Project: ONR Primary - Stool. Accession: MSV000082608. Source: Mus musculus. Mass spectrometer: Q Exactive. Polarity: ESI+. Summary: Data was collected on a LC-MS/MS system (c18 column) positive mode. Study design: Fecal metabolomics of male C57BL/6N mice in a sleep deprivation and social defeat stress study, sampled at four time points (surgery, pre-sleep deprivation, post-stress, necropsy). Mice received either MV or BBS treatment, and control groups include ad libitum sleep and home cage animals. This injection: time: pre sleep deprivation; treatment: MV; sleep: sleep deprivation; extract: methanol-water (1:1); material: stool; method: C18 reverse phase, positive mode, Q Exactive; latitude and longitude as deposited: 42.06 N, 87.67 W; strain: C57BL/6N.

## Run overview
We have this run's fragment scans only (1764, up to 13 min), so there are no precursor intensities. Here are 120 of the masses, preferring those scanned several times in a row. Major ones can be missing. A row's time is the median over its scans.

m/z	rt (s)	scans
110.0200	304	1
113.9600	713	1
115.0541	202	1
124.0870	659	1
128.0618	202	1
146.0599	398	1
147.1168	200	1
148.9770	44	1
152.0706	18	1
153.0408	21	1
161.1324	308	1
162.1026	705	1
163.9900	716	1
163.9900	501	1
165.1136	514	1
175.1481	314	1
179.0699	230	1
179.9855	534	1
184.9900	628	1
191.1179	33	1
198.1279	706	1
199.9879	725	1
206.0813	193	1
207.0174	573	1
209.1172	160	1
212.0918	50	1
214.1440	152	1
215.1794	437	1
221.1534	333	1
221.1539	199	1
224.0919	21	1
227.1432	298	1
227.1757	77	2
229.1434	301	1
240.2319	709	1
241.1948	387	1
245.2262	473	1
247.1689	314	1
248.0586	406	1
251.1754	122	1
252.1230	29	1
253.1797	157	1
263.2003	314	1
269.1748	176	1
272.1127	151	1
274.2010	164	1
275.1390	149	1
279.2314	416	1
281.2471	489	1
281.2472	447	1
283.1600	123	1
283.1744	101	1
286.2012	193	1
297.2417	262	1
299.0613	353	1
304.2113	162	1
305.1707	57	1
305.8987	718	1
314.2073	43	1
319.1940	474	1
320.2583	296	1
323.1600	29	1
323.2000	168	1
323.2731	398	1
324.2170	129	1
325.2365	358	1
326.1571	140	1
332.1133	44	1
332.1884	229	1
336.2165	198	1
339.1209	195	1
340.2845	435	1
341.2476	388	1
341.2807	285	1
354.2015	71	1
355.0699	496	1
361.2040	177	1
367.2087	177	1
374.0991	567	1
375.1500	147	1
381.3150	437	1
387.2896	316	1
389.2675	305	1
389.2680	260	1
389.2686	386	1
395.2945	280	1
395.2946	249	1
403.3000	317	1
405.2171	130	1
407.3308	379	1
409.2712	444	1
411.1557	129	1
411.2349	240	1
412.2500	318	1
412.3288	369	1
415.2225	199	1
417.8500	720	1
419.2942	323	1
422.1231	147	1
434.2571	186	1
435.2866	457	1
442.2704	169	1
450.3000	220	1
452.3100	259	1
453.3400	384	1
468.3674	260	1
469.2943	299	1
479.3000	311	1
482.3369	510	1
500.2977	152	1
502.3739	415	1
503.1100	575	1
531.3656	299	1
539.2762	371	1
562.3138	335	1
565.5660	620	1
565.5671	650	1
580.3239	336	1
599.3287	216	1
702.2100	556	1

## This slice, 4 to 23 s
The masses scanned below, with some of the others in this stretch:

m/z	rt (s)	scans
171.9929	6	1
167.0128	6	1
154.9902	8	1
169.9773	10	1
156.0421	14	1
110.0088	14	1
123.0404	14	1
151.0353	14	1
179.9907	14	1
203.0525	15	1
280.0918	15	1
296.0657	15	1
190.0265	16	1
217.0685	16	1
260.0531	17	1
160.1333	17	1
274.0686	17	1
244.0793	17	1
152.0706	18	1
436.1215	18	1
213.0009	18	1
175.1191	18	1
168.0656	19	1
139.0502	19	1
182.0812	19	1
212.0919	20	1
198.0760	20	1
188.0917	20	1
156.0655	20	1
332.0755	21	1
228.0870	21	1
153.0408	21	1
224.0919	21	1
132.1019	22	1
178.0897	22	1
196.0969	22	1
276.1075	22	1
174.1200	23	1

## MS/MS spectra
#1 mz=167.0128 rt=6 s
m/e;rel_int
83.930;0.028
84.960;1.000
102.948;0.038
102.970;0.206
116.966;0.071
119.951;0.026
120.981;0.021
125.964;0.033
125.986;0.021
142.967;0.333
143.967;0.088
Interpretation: Likely inorganic or metal-containing ion.

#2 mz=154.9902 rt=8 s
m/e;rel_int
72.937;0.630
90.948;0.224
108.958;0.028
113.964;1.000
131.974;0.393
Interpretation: Likely inorganic or metal-containing ion.

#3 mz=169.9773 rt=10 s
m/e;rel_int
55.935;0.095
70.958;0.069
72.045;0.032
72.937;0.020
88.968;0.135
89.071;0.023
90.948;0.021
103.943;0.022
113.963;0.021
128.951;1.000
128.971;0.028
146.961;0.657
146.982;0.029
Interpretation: Likely inorganic or metal-containing ion.

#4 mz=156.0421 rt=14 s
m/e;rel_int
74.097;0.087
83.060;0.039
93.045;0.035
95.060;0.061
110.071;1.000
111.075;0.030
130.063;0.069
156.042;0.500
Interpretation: Likely inorganic or metal-containing ion. This scan alone may not settle the call.

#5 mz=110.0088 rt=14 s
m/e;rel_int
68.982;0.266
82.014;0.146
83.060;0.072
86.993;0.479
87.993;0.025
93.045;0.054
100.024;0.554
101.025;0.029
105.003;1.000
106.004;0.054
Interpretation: Reads as magnesium adduct ion (MgC3H4NO2+).

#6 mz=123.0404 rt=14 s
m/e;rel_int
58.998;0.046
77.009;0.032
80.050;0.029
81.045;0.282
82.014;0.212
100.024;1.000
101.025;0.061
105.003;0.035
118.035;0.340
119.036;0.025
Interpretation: Reads as magnesium adduct ion (MgC4H7N2O+).

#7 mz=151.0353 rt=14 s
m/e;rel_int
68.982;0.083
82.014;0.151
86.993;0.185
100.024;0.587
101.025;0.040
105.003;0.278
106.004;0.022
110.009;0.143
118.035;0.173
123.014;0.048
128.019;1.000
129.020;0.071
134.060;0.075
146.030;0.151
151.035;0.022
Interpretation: Reads as magnesium adduct ion (MgC5H7N2O2+).

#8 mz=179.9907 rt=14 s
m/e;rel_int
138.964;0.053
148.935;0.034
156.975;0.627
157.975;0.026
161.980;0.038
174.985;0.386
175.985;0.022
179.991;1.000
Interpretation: Likely inorganic or metal-containing ion.

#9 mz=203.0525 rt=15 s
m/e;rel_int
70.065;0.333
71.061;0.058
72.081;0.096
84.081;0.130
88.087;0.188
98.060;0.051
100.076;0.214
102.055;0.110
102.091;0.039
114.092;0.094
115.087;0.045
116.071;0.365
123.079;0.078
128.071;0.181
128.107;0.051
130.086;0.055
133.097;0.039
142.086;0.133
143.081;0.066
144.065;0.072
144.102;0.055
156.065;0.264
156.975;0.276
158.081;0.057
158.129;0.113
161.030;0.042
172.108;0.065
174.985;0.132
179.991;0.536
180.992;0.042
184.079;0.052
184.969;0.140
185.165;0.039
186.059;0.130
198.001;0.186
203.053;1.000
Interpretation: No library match. No confident formula. Fragments with one fitting formula: 98.060 C5H8NO+, 71.061 C3H7N2+.

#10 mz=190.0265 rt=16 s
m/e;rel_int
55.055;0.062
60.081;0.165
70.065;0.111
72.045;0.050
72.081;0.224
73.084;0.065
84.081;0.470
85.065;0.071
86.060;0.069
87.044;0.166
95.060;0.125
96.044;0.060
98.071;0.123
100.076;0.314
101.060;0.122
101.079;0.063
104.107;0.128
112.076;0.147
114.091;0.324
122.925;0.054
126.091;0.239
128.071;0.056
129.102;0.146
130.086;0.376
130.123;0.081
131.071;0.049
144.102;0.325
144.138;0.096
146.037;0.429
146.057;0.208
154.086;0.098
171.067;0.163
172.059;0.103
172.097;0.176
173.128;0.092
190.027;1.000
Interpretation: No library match. No confident formula. Losses from the precursor: CO2 to 146.037. Fragments with one fitting formula: 101.060 C5H9O2+, 98.071 C4H8N3+, 96.044 C5H6NO+, 95.060 C5H7N2+, 87.044 C4H7O2+, 86.060 C4H8NO+, 85.065 C5H9O+, 72.045 C3H6NO+, 70.065 C4H8N+, 55.055 C4H7+. Possible markers: 70.065 (proline immonium).

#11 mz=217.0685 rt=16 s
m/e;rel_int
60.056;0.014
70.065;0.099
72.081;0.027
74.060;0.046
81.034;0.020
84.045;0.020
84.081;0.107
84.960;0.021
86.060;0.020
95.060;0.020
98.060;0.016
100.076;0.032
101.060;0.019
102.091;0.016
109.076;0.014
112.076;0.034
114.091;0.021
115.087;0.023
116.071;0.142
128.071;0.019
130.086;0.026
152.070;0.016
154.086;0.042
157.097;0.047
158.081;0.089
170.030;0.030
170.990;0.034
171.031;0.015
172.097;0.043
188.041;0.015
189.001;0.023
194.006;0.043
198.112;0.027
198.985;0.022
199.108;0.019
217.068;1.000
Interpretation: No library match. No confident formula. Fragments with one fitting formula: 112.076 C6H10NO+, 109.076 C6H9N2+, 101.060 C5H9O2+, 98.060 C5H8NO+, 95.060 C5H7N2+, 86.060 C4H8NO+, 84.045 C4H6NO+, 81.034 C5H5O+, 74.060 C3H8NO+, 70.065 C4H8N+. Possible markers: 70.065 (proline immonium).

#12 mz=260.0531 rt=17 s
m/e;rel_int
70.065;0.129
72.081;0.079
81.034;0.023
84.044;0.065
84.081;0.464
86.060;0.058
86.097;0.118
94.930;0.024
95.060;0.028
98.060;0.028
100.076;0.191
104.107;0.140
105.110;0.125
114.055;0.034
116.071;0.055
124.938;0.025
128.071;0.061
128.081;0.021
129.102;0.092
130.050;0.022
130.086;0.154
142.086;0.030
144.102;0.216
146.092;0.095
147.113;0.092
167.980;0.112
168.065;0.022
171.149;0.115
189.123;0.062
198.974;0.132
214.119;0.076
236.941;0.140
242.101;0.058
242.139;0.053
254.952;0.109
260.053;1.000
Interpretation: Best ion formula, uncertain: C6H15NO8P+. The call may need more than this one scan.
Peaks:
70.065 C4H8N+
72.081 C4H10N+
81.034 C5H5O+
84.044 C4H6NO+
84.081 C5H10N+
86.060 C4H8NO+
86.097 C5H12N+
98.060 C5H8NO+
100.076 C5H10NO+
104.107 C5H14NO+
114.055 C5H8NO2+
116.071 C5H10NO2+
128.071 C6H10NO2+
130.050 C5H8NO3+
130.086 C6H12NO2+
260.053 precursor
Structure candidates for C6H14NO8P [M+H]+, most likely first:
glycero-3-phosphoserine, NC(COP(=O)(O)OCC(O)CO)C(=O)O, p=0.39
none of these, p=0.61

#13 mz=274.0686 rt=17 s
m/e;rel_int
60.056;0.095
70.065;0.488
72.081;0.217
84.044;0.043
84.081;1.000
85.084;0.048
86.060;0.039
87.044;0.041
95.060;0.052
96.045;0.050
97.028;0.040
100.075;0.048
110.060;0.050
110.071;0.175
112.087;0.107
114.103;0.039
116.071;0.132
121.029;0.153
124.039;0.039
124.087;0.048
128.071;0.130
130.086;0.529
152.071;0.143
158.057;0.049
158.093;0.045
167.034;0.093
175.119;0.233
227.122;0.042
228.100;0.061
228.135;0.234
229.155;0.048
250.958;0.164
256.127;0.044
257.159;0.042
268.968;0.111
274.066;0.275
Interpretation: Best ion formula, uncertain: C9H17KNO6+. Another ion of the same compound would help confirm this.
Peaks:
70.065 C4H8N+
72.081 C4H10N+
84.044 C4H6NO+
84.081 C5H10N+
87.044 C4H7O2+
96.045 C5H6NO+
100.075 C5H10NO+
110.060 C6H8NO+
116.071 C5H10NO2+
121.029 C7H5O2+
128.071 C6H10NO2+
130.086 C6H12NO2+
152.071 C8H10NO2+
167.034 C8H7O4+
274.066 precursor

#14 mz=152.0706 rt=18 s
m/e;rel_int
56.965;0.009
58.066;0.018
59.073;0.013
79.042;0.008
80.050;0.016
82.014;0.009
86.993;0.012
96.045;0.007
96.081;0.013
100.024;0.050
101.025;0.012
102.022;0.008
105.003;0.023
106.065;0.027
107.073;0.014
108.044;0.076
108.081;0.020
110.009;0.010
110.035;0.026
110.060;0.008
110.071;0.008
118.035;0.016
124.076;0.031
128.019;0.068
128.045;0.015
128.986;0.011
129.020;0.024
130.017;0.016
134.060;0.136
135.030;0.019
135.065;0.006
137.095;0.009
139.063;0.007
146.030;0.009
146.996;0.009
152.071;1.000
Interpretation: Ion C8H10NO2+, likely [M+H]+ of C8H9NO2; structure open.
Peaks:
80.050 C5H6N+ (loss of C3H4O2)
96.045 C5H6NO+ (loss of C3H4O)
96.081 C6H10N+ (loss of C2O2)
106.065 C7H8N+ (loss of CH2O2)
107.073 C7H9N+•
108.044 C6H6NO+ (loss of C2H4O)
108.081 C7H10N+ (loss of CO2)
110.060 C6H8NO+ (loss of C2H2O)
124.076 C7H10NO+ (loss of CO)
134.060 C8H8NO+ (loss of H2O)
152.071 precursor

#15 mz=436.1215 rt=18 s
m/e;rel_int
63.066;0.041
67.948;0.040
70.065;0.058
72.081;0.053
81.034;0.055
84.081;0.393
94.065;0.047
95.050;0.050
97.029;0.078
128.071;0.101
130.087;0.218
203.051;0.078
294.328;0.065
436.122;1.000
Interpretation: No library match. No confident formula. Fragments with one fitting formula: 130.087 C6H12NO2+, 128.071 C6H10NO2+, 97.029 C5H5O2+, 95.050 C6H7O+, 94.065 C6H8N+, 84.081 C5H10N+, 81.034 C5H5O+, 72.081 C4H10N+, 70.065 C4H8N+. Possible markers: 84.081 (lysine or pipecolate immonium).

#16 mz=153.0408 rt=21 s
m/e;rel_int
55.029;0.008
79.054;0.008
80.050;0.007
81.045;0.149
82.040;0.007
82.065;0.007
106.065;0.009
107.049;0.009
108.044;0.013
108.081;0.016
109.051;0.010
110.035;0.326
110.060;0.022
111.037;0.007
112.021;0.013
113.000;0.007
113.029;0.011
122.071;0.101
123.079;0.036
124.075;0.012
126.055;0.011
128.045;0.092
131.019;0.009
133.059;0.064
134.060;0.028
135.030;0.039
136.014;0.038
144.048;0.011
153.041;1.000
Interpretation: Ion C5H5N4O2+, likely [M+H]+ of C5H4N4O2; structure open.
Peaks:
81.045 C4H5N2+ (loss of CN2O2)
110.035 C4H4N3O+ (loss of HNCO)
135.030 C5H3N4O+ (loss of H2O)
153.041 precursor
Structure candidates for C5H4N4O2 [M+H]+, most likely first:
Oxypurinol, O=c1nc2[nH][nH]cc-2c(=O)[nH]1, p=0.26
7,9-dihydro-3H-purine-2,8-dione, O=c1ncc2[nH]c(=O)[nH]c2[nH]1, p=0.04
none of these, p=0.70

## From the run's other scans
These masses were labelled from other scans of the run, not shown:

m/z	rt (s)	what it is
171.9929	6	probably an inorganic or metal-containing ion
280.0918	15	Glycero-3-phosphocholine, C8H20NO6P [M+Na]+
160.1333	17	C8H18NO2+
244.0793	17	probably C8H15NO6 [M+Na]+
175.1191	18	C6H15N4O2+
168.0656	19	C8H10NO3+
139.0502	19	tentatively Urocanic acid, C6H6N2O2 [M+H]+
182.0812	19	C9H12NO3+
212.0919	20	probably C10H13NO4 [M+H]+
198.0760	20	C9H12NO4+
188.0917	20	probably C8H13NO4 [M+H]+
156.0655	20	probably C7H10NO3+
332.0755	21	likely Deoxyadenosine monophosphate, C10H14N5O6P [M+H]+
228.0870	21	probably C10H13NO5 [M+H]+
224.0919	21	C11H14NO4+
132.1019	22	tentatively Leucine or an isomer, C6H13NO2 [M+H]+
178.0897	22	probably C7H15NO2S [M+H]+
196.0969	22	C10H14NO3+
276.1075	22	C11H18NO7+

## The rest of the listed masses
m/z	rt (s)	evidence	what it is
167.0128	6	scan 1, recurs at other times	probably an inorganic or metal-containing ion (perhaps background, or a peak's tail)
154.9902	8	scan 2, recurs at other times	probably an inorganic or metal-containing ion (perhaps background, or a peak's tail)
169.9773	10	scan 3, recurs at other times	probably an inorganic or metal-containing ion (perhaps background, or a peak's tail)
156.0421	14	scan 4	probably an inorganic or metal-containing ion
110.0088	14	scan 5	probably a magnesium adduct ion
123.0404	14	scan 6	probably a magnesium adduct ion
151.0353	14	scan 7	probably a magnesium adduct ion
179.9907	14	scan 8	probably an inorganic or metal-containing ion
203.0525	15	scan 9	unknown
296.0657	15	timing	probably [M+K]+ of the molecule that gives 280.0918 (Glycero-3-phosphocholine)
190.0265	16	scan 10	unknown
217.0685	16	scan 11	unknown
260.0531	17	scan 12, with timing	tentatively C6H15NO8P+, though it may just be [M+K]+ of the molecule that gives 244.0793 (C8H15NO6)
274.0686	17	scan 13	tentatively C9H17KNO6+
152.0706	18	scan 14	probably C8H9NO2 [M+H]+
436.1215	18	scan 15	unknown
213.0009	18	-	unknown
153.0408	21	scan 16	probably C5H4N4O2 [M+H]+
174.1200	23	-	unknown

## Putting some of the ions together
- At 15 s, 2 masses probably come from one molecule, Glycero-3-phosphocholine (C8H20NO6P): 280.0918 [M+Na]+ and 296.0657 [M+K]+.